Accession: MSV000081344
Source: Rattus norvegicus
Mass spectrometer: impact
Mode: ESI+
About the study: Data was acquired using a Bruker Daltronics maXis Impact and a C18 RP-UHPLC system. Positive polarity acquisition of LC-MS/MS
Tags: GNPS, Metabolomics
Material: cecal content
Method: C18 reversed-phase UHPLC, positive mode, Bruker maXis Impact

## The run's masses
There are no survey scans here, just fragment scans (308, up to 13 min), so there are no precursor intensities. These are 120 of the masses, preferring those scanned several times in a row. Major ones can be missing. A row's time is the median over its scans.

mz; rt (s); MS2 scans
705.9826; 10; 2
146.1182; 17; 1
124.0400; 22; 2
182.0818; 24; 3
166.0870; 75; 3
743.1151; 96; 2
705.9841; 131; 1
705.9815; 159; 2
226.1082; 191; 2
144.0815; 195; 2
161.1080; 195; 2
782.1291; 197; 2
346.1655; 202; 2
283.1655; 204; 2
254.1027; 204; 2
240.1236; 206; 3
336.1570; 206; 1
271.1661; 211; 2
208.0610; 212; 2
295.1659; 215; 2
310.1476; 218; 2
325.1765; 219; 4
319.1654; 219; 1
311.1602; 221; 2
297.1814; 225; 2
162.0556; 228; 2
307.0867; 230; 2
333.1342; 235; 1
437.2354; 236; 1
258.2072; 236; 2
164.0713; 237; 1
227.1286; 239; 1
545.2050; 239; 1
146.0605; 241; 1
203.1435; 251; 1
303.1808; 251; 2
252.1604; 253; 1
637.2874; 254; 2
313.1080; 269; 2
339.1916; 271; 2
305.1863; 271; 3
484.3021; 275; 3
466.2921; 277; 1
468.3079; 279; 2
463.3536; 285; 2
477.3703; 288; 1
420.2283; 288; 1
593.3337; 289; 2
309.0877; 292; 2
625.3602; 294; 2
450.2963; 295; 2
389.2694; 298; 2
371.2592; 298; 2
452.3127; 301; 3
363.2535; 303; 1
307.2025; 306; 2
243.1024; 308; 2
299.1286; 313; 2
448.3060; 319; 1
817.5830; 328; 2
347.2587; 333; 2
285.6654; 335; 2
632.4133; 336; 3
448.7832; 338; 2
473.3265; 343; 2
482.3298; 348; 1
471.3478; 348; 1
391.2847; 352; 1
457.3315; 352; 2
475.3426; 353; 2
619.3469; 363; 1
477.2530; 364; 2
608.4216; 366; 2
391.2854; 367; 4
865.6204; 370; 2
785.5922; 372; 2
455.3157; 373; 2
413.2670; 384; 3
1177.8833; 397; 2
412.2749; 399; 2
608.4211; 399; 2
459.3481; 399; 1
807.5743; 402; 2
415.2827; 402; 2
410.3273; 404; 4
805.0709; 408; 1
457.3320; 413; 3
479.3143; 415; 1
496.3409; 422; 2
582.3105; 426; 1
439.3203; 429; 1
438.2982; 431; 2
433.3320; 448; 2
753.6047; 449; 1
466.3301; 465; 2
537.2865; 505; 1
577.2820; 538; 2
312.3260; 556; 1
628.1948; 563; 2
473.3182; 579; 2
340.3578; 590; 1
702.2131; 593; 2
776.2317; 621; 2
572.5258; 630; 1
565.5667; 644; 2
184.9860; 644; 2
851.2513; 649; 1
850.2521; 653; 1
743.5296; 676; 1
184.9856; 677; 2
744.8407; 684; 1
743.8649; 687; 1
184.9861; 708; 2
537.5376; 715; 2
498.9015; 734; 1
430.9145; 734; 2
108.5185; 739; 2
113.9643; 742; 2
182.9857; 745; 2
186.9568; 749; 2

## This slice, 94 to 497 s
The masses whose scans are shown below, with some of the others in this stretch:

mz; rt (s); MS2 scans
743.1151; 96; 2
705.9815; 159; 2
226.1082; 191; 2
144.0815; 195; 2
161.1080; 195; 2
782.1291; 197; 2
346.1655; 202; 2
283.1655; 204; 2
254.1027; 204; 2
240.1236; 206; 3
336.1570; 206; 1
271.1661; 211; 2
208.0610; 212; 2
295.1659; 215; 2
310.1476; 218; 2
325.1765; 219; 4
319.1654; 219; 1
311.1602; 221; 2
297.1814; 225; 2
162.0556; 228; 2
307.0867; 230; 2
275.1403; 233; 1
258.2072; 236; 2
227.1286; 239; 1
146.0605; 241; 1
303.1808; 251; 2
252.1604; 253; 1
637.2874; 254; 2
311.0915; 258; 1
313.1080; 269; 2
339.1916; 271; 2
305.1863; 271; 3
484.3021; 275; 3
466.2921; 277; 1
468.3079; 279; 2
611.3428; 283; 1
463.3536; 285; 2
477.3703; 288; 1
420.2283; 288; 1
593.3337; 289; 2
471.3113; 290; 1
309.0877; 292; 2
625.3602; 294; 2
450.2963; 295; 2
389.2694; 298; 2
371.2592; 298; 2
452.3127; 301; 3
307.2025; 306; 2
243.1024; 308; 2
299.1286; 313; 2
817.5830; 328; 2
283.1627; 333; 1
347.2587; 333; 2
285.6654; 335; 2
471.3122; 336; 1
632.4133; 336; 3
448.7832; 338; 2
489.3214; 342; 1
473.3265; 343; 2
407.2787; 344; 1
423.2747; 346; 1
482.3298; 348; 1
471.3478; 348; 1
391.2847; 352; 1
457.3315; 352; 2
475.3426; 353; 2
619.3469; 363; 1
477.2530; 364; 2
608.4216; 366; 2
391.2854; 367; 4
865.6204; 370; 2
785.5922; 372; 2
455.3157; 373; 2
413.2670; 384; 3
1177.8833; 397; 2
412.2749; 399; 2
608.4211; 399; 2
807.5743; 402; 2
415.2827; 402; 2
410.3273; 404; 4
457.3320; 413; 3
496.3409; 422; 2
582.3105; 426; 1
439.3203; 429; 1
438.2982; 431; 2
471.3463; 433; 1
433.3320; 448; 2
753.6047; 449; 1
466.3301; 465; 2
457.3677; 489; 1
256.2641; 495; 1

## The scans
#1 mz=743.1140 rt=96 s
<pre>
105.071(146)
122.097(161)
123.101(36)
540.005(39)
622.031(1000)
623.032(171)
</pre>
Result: Fragments with one fitting formula: 122.097 C8H12N+, 105.071 C8H9+.

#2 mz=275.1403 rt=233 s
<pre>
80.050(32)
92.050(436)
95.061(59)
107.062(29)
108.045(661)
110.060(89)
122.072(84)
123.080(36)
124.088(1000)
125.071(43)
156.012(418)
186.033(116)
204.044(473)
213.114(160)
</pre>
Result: Fragments with one fitting formula: 122.072 C6H8N3+, 95.061 C5H7N2+, 92.050 C6H6N+.

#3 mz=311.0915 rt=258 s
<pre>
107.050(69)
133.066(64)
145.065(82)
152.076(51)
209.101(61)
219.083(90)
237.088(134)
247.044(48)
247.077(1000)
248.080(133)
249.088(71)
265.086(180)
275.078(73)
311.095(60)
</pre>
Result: C18H15O5+; most likely C18H14O5 as [M+H]+. No structure assigned. This scan alone may not settle the call. (p = 0.89).
Peak formulas, by exact mass: 311.095 C18H15O5+ (precursor); 265.086 C17H13O3+ (loss of CH2O2); 247.077 C17H11O2+ (loss of CH2O2 + H2O); 219.083 C16H11O+ (loss of C2H4O4); 145.065 C10H9O+; 133.066 C9H9O+; 107.050 C7H7O+

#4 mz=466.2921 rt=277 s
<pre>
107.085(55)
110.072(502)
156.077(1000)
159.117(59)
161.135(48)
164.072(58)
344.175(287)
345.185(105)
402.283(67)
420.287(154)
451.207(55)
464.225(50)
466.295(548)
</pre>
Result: Best ion formula, uncertain: C24H40N3O6+. (p = 0.62).
Peak formulas, by exact mass: 466.295 C24H40N3O6+ (precursor); 420.287 C23H38N3O4+ (loss of CH2O2); 164.072 C9H10NO2+; 161.135 C12H17+; 159.117 C12H15+; 156.077 C6H10N3O2+; 110.072 C5H8N3+; 107.085 C8H11+

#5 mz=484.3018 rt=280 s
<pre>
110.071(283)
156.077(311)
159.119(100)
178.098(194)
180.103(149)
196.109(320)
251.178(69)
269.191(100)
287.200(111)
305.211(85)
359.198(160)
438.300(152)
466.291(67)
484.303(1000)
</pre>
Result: Precursor loses H2O to 466.291, CH2O2 to 438.300.

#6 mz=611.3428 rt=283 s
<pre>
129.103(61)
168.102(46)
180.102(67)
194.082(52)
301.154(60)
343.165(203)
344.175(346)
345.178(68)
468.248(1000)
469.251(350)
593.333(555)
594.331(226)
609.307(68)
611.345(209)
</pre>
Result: C33H47N4O7+; most likely C33H46N4O7 as [M+H]+. No structure assigned. (p = 0.92).
Peak formulas, by exact mass: 611.345 C33H47N4O7+ (precursor); 593.333 C33H45N4O6+ (loss of H2O); 344.175 C19H24N2O4+•; 194.082 C10H12NO3+; 180.102 C10H14NO2+; 129.103 C6H13N2O+

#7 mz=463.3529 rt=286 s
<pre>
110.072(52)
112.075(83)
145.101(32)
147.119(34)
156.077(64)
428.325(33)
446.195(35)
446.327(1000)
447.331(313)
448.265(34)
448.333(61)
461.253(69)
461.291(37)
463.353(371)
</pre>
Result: Best ion formula, uncertain: C27H47N2O4+. This scan alone may not settle the call. (p = 0.83).
Peak formulas, by exact mass: 463.353 C27H47N2O4+ (precursor); 446.327 C27H44NO4+ (loss of NH3)

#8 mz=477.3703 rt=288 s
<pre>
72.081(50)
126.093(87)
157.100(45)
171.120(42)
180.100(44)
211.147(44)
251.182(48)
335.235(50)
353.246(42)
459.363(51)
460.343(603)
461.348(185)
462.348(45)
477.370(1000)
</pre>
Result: Best ion formula, uncertain: C28H49N2O4+. (p = 0.81).
Peak formulas, by exact mass: 477.370 C28H49N2O4+ (precursor); 460.343 C28H46NO4+ (loss of NH3); 459.363 C28H47N2O3+ (loss of H2O); 353.246 C19H33N2O4+; 335.235 C19H31N2O3+; 251.182 C19H23+; 126.093 C7H12NO+; 72.081 C4H10N+

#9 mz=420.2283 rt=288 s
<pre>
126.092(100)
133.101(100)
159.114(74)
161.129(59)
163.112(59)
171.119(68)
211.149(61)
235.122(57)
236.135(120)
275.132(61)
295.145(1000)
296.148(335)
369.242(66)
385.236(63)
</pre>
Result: Best ion formula, uncertain: C25H30N3O3+. (p = 0.71).
Peak formulas, by exact mass: 295.145 C18H19N2O2+; 211.149 C16H19+; 161.129 C7H17N2O2+; 159.114 C7H15N2O2+; 126.092 C7H12NO+

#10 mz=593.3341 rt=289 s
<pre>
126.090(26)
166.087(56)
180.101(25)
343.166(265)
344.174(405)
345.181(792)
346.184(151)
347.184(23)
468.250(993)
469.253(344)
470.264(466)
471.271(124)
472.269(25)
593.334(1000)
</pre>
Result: Tentatively Urobilinogen, CCC1=C(C)C(Cc2[nH]c(Cc3[nH]c(CC4NC(=O)C(C)=C4CC)c(C)c3CCC(=O)O)c(CCC(=O)O)c2C)NC1=O (C33H44N4O6, [M+H]+). (p = 0.59).
Peak formulas, by exact mass: 593.334 C33H45N4O6+ (precursor); 468.250 C26H34N3O5+; 343.166 C19H23N2O4+; 166.087 C9H12NO2+
Possible structures for C33H44N4O6 [M+H]+ (probability): Urobilinogen, CCC1=C(C)C(Cc2[nH]c(Cc3[nH]c(CC4NC(=O)C(C)=C4CC)c(C)c3CCC(=O)O)c(CCC(=O)O)c2C)NC1=O (59%); CCC=C(C)C(Cc1[nH]c(C=C2N=C(CC3NC(=O)C(C)=C3CC)C(C)=C2CCC(=O)O)c(CCC(=O)O)c1C)NC=O (4%); CCC1=C(C)C(Cc2[nH]c(Cc3[nH]c(CC4NC(=O)C(CC)=C4C)c(C)c3CCC(=O)O)c(CCC(=O)O)c2C)NC1=O (4%); something else (33%)

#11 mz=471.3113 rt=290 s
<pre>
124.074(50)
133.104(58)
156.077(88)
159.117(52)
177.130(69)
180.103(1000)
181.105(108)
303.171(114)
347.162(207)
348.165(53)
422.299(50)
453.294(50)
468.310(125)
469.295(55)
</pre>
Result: Fragments with one fitting formula: 159.117 C12H15+, 156.077 C6H10N3O2+.

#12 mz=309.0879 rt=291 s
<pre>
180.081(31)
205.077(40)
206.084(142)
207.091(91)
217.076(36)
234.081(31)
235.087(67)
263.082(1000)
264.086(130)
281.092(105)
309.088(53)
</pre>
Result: [M+H]+ of C17H12N2O4, probably Flazin, O=C(O)c1cc2c([nH]c3ccccc32)c(-c2ccc(CO)o2)n1. (p = 0.81). Class: Harmala alkaloids.
Peak formulas, by exact mass: 309.088 C17H13N2O4+ (precursor); 281.092 C16H13N2O3+ (loss of CO); 263.082 C16H11N2O2+ (loss of CH2O2); 235.087 C15H11N2O+ (loss of C2H2O3); 206.084 C14H10N2+•; 205.077 C14H9N2+
Possible structures for C17H12N2O4 [M+H]+ (probability): Flazin, O=C(O)c1cc2c([nH]c3ccccc32)c(-c2ccc(CO)o2)n1 (81%); something else (19%)

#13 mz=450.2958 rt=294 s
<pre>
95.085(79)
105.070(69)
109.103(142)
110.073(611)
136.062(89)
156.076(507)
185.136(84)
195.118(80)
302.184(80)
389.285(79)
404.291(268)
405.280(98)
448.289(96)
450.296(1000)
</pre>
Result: Best ion formula, uncertain: C24H40N3O5+. (p = 0.54).
Peak formulas, by exact mass: 404.291 C23H38N3O3+ (loss of CH2O2); 389.285 C23H37N2O3+ (loss of CH3NO2); 195.118 C15H15+; 136.062 C4H10NO4+; 110.073 C5H8N3+; 105.070 C8H9+

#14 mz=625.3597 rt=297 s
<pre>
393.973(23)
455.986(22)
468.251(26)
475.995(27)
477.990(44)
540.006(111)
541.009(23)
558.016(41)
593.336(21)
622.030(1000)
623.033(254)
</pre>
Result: Best ion formula, uncertain: C34H49N4O7+. This scan alone may not settle the call. Some main peaks are unassigned, so the spectrum may be mixed.

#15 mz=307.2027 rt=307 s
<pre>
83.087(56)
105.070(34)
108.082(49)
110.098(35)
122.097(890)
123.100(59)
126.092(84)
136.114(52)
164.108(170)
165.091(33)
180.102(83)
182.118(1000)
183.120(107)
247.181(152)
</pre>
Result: Best ion formula, uncertain: C17H27N2O3+. (p = 0.51).
Peak formulas, by exact mass: 247.181 C15H23N2O+ (loss of C2H4O2); 182.118 C10H16NO2+; 180.102 C10H14NO2+; 164.108 C10H14NO+; 136.114 C9H14N+; 126.092 C7H12NO+; 122.097 C8H12N+; 108.082 C7H10N+; 83.087 C6H11+

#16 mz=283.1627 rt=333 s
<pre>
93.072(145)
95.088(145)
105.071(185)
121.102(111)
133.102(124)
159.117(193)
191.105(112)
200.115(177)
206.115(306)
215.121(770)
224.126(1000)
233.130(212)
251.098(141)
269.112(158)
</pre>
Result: No annotation.

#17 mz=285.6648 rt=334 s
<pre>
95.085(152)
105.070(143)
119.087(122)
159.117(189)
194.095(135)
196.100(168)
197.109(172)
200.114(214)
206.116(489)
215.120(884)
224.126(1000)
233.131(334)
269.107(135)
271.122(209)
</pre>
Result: Not annotated.

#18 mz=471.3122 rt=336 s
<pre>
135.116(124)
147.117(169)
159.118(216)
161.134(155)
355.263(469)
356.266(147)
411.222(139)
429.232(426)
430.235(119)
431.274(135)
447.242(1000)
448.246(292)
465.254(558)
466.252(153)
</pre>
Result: Fragments with one fitting formula: 161.134 C12H17+, 159.118 C12H15+.

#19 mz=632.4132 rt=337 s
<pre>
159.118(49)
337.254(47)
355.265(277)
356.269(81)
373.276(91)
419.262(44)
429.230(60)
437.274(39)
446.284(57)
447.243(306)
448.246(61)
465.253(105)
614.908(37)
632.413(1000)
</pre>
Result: Fragments with one fitting formula: 159.118 C12H15+.

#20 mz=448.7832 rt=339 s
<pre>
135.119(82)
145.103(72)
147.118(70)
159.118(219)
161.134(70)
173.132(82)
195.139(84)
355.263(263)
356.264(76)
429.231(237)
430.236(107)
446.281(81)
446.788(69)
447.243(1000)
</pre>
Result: Fragments with one fitting formula: 161.134 C12H17+, 159.118 C12H15+, 147.118 C11H15+, 145.103 C11H13+.

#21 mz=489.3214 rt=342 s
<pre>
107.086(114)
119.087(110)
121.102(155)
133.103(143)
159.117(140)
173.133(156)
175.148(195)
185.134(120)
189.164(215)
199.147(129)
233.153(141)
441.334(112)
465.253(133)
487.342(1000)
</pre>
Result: The ion is C29H45O6+.

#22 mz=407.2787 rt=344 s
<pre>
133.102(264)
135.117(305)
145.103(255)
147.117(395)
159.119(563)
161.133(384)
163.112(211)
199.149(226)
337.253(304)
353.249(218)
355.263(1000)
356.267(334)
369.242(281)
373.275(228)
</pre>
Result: The ion is C24H39O5+. (p = 1.00).
Peak formulas, by exact mass: 353.249 C24H33O2+ (loss of 3 H2O); 199.149 C15H19+; 163.112 C11H15O+; 161.133 C12H17+; 147.117 C11H15+; 145.103 C11H13+; 135.117 C10H15+; 133.102 C10H13+

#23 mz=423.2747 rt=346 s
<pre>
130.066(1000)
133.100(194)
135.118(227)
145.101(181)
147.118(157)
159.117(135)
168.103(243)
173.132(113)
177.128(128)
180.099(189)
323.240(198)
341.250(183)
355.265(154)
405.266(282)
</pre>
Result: The ion is C24H39O6+. This scan alone may not settle the call.

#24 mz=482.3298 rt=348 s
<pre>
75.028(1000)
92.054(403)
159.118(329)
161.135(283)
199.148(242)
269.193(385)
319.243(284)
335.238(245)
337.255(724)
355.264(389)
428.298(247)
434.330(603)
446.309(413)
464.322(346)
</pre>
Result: C27H48NO4S+; most likely C27H47NO4S as [M+H]+. No structure assigned. (p = 0.93).
Peak formulas, by exact mass: 464.322 C27H46NO3S+ (loss of H2O); 446.309 C27H44NO2S+ (loss of 2 H2O); 434.330 C26H44NO4+ (loss of CH4S); 355.264 C24H35O2+; 337.255 C24H33O+; 335.238 C24H31O+; 319.243 C24H31+; 199.148 C15H19+; 159.118 C12H15+; 92.054 C3H10NS+
Possible structures for C27H47NO4S [M+H]+ (probability): CSCCNC(=O)CCC(C)C1CCC2C3C(O)C(O)C4CC(O)CCC4(C)C3CCC12C (50%); CSCCNC(=O)CCC(C)C1CCC2C3C(O)CC4CC(O)CCC4(C)C3CC(O)C12C (11%); CSCCNC1CCC2(C)C(C1)CC(O)C1C2CC(O)C2(C)C(C(C)CCC(=O)O)CCC12 (4%); something else (35%)

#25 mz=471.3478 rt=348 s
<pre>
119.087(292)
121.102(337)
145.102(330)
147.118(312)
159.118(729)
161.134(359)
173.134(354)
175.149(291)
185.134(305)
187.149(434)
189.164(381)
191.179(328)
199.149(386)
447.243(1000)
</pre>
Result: C30H47O4+; most likely C30H46O4 as [M+H]+. No structure assigned. (p = 0.75).
Peak formulas, by exact mass: 199.149 C15H19+; 189.164 C14H21+; 187.149 C14H19+; 185.134 C14H17+; 175.149 C13H19+; 173.134 C13H17+; 161.134 C12H17+; 159.118 C12H15+; 147.118 C11H15+; 145.102 C11H13+; 121.102 C9H13+; 119.087 C9H11+

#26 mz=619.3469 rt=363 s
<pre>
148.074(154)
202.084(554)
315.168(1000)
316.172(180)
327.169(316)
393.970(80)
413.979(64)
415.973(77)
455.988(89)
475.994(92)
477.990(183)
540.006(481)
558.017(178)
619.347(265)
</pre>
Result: [M+Na]+ of C33H48N4O6, probably Stercobilinogen, CCC1C(=O)NC(Cc2[nH]c(Cc3[nH]c(CC4NC(=O)C(C)C4CC)c(C)c3CCC(=O)O)c(CCC(=O)O)c2C)C1C. (p = 0.71).
Peak formulas, by exact mass: 619.347 C33H48N4NaO6+ (precursor); 148.074 C7H11NNaO+
Possible structures for C33H48N4O6 [M+Na]+ (probability): Stercobilinogen, CCC1C(=O)NC(Cc2[nH]c(Cc3[nH]c(CC4NC(=O)C(C)C4CC)c(C)c3CCC(=O)O)c(CCC(=O)O)c2C)C1C (71%); something else (29%)

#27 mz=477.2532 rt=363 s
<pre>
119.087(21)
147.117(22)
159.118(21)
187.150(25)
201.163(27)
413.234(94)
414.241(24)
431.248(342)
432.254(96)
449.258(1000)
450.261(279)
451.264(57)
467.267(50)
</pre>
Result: Precursor loses CO to 449.258, CH2O2 to 431.248.

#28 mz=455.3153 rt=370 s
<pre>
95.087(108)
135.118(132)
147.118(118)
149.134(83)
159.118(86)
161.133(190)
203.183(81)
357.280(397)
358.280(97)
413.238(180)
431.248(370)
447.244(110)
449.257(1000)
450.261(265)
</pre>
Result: Fragments with one fitting formula: 161.133 C12H17+, 159.118 C12H15+, 149.134 C11H17+, 147.118 C11H15+, 135.118 C10H15+, 95.087 C7H11+.

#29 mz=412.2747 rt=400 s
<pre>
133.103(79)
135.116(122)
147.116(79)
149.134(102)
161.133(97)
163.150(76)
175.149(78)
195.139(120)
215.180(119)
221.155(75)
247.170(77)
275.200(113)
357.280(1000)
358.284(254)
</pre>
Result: Fragments with one fitting formula: 163.150 C12H19+, 149.134 C11H17+, 133.103 C10H13+.

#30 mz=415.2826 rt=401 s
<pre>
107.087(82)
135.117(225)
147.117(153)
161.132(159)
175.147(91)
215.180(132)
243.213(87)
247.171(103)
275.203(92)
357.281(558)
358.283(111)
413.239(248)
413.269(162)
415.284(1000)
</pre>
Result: ChenoDeoxyCholic acid, CC(CCC(=O)O)C1CCC2C3C(O)CC4CC(O)CCC4(C)C3CCC12C or a close isomer (C24H40O4, [M+Na]+). (p = 0.92).
Peak formulas, by exact mass: 415.284 C24H40NaO4+ (precursor); 275.203 C18H27O2+; 247.171 C16H23O2+; 243.213 C18H27+; 215.180 C16H23+; 147.117 C11H15+; 135.117 C10H15+; 107.087 C8H11+

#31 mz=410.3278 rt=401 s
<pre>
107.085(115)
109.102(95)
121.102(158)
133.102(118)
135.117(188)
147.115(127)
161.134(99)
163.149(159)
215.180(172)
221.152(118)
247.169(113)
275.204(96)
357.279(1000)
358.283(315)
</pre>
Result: Elutes with scan 30, and together they fit one molecule, C24H40O4, as [M+Na]+ there and [M+NH4]+ here. Going by this scan only: Likely Deoxycholic acid, CC(CCC(=O)O)C1CCC2C3CCC4CC(O)CCC4(C)C3CC(O)C12C or a close isomer (C24H40O4, [M+NH4]+). (p = 0.83).
Peak formulas, by exact mass: 357.279 C24H37O2+ (loss of 2 H2O + NH3); 215.180 C16H23+; 163.149 C12H19+; 161.134 C12H17+; 135.117 C10H15+; 133.102 C10H13+; 121.102 C9H13+; 109.102 C8H13+; 107.085 C8H11+
Possible structures for C24H40O4 [M+NH4]+ (probability): Deoxycholic acid, CC(CCC(=O)O)C1CCC2C3CCC4CC(O)CCC4(C)C3CC(O)C12C (41%); Hyodeoxycholic acid, CC(CCC(=O)O)C1CCC2C3CC(O)C4CC(O)CCC4(C)C3CCC12C (8%); ChenoDeoxyCholic acid, CC(CCC(=O)O)C1CCC2C3C(O)CC4CC(O)CCC4(C)C3CCC12C (8%); CC(CCC(=O)O)C1CCC2C3CCC4CC(O)CCC4(C)C3C(O)CC12C (4%); 11beta,12beta-Dihydroxy-5beta-cholan-24-oic Acid, CC(CCC(=O)O)C1CCC2C3CCC4CCCCC4(C)C3C(O)C(O)C12C (4%); something else (35%)

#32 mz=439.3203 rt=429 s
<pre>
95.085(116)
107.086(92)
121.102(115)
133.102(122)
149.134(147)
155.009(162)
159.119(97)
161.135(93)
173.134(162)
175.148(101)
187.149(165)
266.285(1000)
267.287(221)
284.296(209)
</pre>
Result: Best ion formula, uncertain: C29H43O3+. This ion alone may not settle the call. Some main peaks are unassigned, so the spectrum may be mixed.

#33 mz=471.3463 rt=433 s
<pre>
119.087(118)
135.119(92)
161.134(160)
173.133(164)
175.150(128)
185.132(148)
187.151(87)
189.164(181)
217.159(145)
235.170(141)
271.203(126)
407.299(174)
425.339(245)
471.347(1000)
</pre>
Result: The ion is C30H47O4+. (p = 1.00).
Peak formulas, by exact mass: 471.347 C30H47O4+ (precursor); 407.299 C28H39O2+; 235.170 C15H23O2+; 217.159 C15H21O+; 189.164 C14H21+; 175.150 C13H19+; 173.133 C13H17+; 161.134 C12H17+; 119.087 C9H11+

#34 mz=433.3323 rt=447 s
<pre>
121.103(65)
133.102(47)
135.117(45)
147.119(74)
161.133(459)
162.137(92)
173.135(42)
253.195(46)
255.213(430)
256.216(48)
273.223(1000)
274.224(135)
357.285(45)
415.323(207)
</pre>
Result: Tentatively Barbourgenin, CC1C2C(CC3C4CCC5CC(O)CCC5(C)C4CCC32C)OC12CCC(CO)CO2 or a related isomer (C27H44O4, [M+H]+). (p = 0.51).
Peak formulas, by exact mass: 415.323 C27H43O3+ (loss of H2O); 273.223 C19H29O+; 255.213 C19H27+; 161.133 C12H17+; 147.119 C11H15+; 135.117 C10H15+; 133.102 C10H13+
Possible structures for C27H44O4 [M+H]+ (probability): Barbourgenin, CC1C2C(CC3C4CCC5CC(O)CCC5(C)C4CCC32C)OC12CCC(CO)CO2 (5%); CC1C2C(CC3C4CCC5CC(O)CCC5(C)C4CCC32C)OC12CCC(C)(O)CO2 (5%); CC1COC2(OC3CC4C5CCC6CC(O)CCC6(C)C5CCC4(C)C3C2C)C(O)C1 (4%); CC1COC(C2(O)OC3CC4C5CCC6CC(O)CCC6(C)C5CCC4(C)C3C2C)C1 (3%); something else (83%)

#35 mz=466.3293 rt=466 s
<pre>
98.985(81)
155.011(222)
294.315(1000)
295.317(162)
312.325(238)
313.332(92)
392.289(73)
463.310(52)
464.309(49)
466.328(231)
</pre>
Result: Best ion formula, uncertain: C23H49NO6P+. This scan alone may not settle the call.

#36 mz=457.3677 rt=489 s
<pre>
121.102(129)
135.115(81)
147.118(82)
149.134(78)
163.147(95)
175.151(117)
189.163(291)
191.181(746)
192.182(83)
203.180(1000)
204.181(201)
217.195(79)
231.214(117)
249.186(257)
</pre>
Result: Tentatively Oleanolic acid, CC1(C)CCC2(C(=O)O)CCC3(C)C(=CCC4C5(C)CCC(O)C(C)(C)C5CCC43C)C2C1 or a related isomer (C30H48O3, [M+H]+). (p = 0.69).
Peak formulas, by exact mass: 249.186 C16H25O2+; 231.214 C17H27+; 203.180 C15H23+; 191.181 C14H23+; 149.134 C11H17+; 147.118 C11H15+; 121.102 C9H13+
Possible structures for C30H48O3 [M+H]+ (probability): Oleanolic acid, CC1(C)CCC2(C(=O)O)CCC3(C)C(=CCC4C5(C)CCC(O)C(C)(C)C5CCC43C)C2C1 (21%); Ursolic acid, CC1CCC2(C(=O)O)CCC3(C)C(=CCC4C5(C)CCC(O)C(C)(C)C5CCC43C)C2C1C (12%); Katonic acid, CC1(C(=O)O)CCC2(C)CCC3(C)C(=CCC4C5(C)CCC(O)C(C)(C)C5CCC43C)C2C1 (7%); Ursolic acid (Malol), CC1CC(C(=O)O)C2CCC3(C)C(=CCC4C5(C)CCC(O)C(C)(C)C5CCC43C)C2C1C (5%); Oleanolic Acid (Caryophyllin), CC1(C)CC(C(=O)O)C2CCC3(C)C(=CCC4C5(C)CCC(O)C(C)(C)C5CCC43C)C2C1 (5%); something else (50%)

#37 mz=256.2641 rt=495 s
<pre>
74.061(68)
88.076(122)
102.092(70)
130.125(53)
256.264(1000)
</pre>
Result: Tentatively Palmitamide, CCCCCCCCCCCCCCCC(N)=O or a related isomer (C16H33NO, [M+H]+). (p = 0.62).
Peak formulas, by exact mass: 256.264 C16H34NO+ (precursor); 102.092 C5H12NO+; 88.076 C4H10NO+; 74.061 C3H8NO+
Possible structures for C16H33NO [M+H]+ (probability): Palmitamide, CCCCCCCCCCCCCCCC(N)=O (44%); N-tetradecylacetamide, CCCCCCCCCCCCCCNC(C)=O (4%); something else (52%)

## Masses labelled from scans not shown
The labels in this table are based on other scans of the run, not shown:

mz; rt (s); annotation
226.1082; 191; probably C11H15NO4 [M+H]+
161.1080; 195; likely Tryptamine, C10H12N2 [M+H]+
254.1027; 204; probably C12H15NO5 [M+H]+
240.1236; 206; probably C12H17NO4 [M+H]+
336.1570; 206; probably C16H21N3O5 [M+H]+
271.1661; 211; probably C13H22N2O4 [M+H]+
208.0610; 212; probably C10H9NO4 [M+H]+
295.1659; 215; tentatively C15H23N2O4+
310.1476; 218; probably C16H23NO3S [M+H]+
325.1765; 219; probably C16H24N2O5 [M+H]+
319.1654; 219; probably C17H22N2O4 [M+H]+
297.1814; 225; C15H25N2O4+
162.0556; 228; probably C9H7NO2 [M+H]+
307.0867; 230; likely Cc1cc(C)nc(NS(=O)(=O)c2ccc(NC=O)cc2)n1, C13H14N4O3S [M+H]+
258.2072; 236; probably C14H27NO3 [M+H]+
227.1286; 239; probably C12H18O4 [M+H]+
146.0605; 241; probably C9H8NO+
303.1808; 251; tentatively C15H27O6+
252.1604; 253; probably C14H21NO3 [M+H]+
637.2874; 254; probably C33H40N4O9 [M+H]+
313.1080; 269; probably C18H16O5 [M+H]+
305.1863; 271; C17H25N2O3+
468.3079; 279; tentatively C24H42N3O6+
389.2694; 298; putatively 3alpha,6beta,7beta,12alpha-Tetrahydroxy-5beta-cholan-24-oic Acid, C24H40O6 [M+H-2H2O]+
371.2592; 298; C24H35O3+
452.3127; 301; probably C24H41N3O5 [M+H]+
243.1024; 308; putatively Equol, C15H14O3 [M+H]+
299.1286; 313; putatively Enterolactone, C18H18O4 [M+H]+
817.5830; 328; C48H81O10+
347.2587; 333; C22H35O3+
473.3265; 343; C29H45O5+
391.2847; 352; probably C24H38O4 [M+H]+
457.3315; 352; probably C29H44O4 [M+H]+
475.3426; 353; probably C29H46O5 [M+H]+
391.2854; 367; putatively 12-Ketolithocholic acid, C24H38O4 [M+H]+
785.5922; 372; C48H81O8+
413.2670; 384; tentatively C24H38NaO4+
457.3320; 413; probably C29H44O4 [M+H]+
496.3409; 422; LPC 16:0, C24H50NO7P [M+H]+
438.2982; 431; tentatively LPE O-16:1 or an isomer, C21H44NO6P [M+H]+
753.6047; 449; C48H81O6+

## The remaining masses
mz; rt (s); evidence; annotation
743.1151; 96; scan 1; unknown
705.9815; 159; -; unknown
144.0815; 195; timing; probably [M+H-NH3]+ of the molecule that gives 161.1080 (likely Tryptamine)
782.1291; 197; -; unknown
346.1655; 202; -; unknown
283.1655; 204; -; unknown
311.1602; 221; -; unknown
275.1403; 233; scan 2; unknown
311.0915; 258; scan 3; probably C18H14O5 [M+H]+
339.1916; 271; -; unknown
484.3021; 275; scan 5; unknown
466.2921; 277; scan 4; tentatively C24H40N3O6+
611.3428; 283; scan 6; probably C33H46N4O7 [M+H]+
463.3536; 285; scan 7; tentatively C27H47N2O4+
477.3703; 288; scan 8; tentatively C28H49N2O4+
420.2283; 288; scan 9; tentatively C25H30N3O3+
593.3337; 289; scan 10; tentatively Urobilinogen, C33H44N4O6 [M+H]+
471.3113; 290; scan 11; unknown
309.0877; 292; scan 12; likely Flazin, C17H12N2O4 [M+H]+
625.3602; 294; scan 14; tentatively C34H49N4O7+ (the spectrum may be mixed)
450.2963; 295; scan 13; tentatively C24H40N3O5+
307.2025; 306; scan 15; tentatively C17H27N2O3+
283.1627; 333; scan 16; unknown
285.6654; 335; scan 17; unknown
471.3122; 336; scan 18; unknown
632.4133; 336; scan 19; unknown
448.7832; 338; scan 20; unknown
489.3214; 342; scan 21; probably C29H45O6+
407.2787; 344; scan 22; C24H39O5+
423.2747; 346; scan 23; probably C24H39O6+
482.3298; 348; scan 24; probably C27H47NO4S [M+H]+
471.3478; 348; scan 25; probably C30H46O4 [M+H]+
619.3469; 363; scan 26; likely Stercobilinogen, C33H48N4O6 [M+Na]+
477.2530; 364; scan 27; unknown
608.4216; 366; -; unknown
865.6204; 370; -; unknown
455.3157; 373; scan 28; unknown
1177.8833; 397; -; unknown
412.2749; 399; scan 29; unknown
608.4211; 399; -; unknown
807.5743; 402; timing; probably [2M+Na]+ of the molecule that gives 410.3273 (likely Deoxycholic acid or an isomer)
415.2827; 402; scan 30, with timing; ChenoDeoxyCholic acid or an isomer, C24H40O4 [M+Na]+, though it may just be [M+Na]+ of the molecule that gives 410.3273 (likely Deoxycholic acid or an isomer)
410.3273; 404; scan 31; likely Deoxycholic acid or an isomer, C24H40O4 [M+NH4]+
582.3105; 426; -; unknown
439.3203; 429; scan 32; tentatively C29H43O3+ (the spectrum may be mixed)
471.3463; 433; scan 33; C30H47O4+
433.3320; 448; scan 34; tentatively Barbourgenin or an isomer, C27H44O4 [M+H]+
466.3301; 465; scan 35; tentatively C23H49NO6P+
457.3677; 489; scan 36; tentatively Oleanolic acid or an isomer, C30H48O3 [M+H]+
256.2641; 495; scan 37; tentatively Palmitamide or an isomer, C16H33NO [M+H]+, usually a lab contaminant

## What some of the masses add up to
- At 195 s, 2 masses probably come from one molecule, likely Tryptamine (C10H12N2): 161.1080 [M+H]+ and 144.0815 [M+H-NH3]+.
- At 404 s, 2 masses probably come from one molecule, likely Deoxycholic acid or an isomer (C24H40O4): 410.3273 [M+NH4]+ and 807.5743 [2M+Na]+.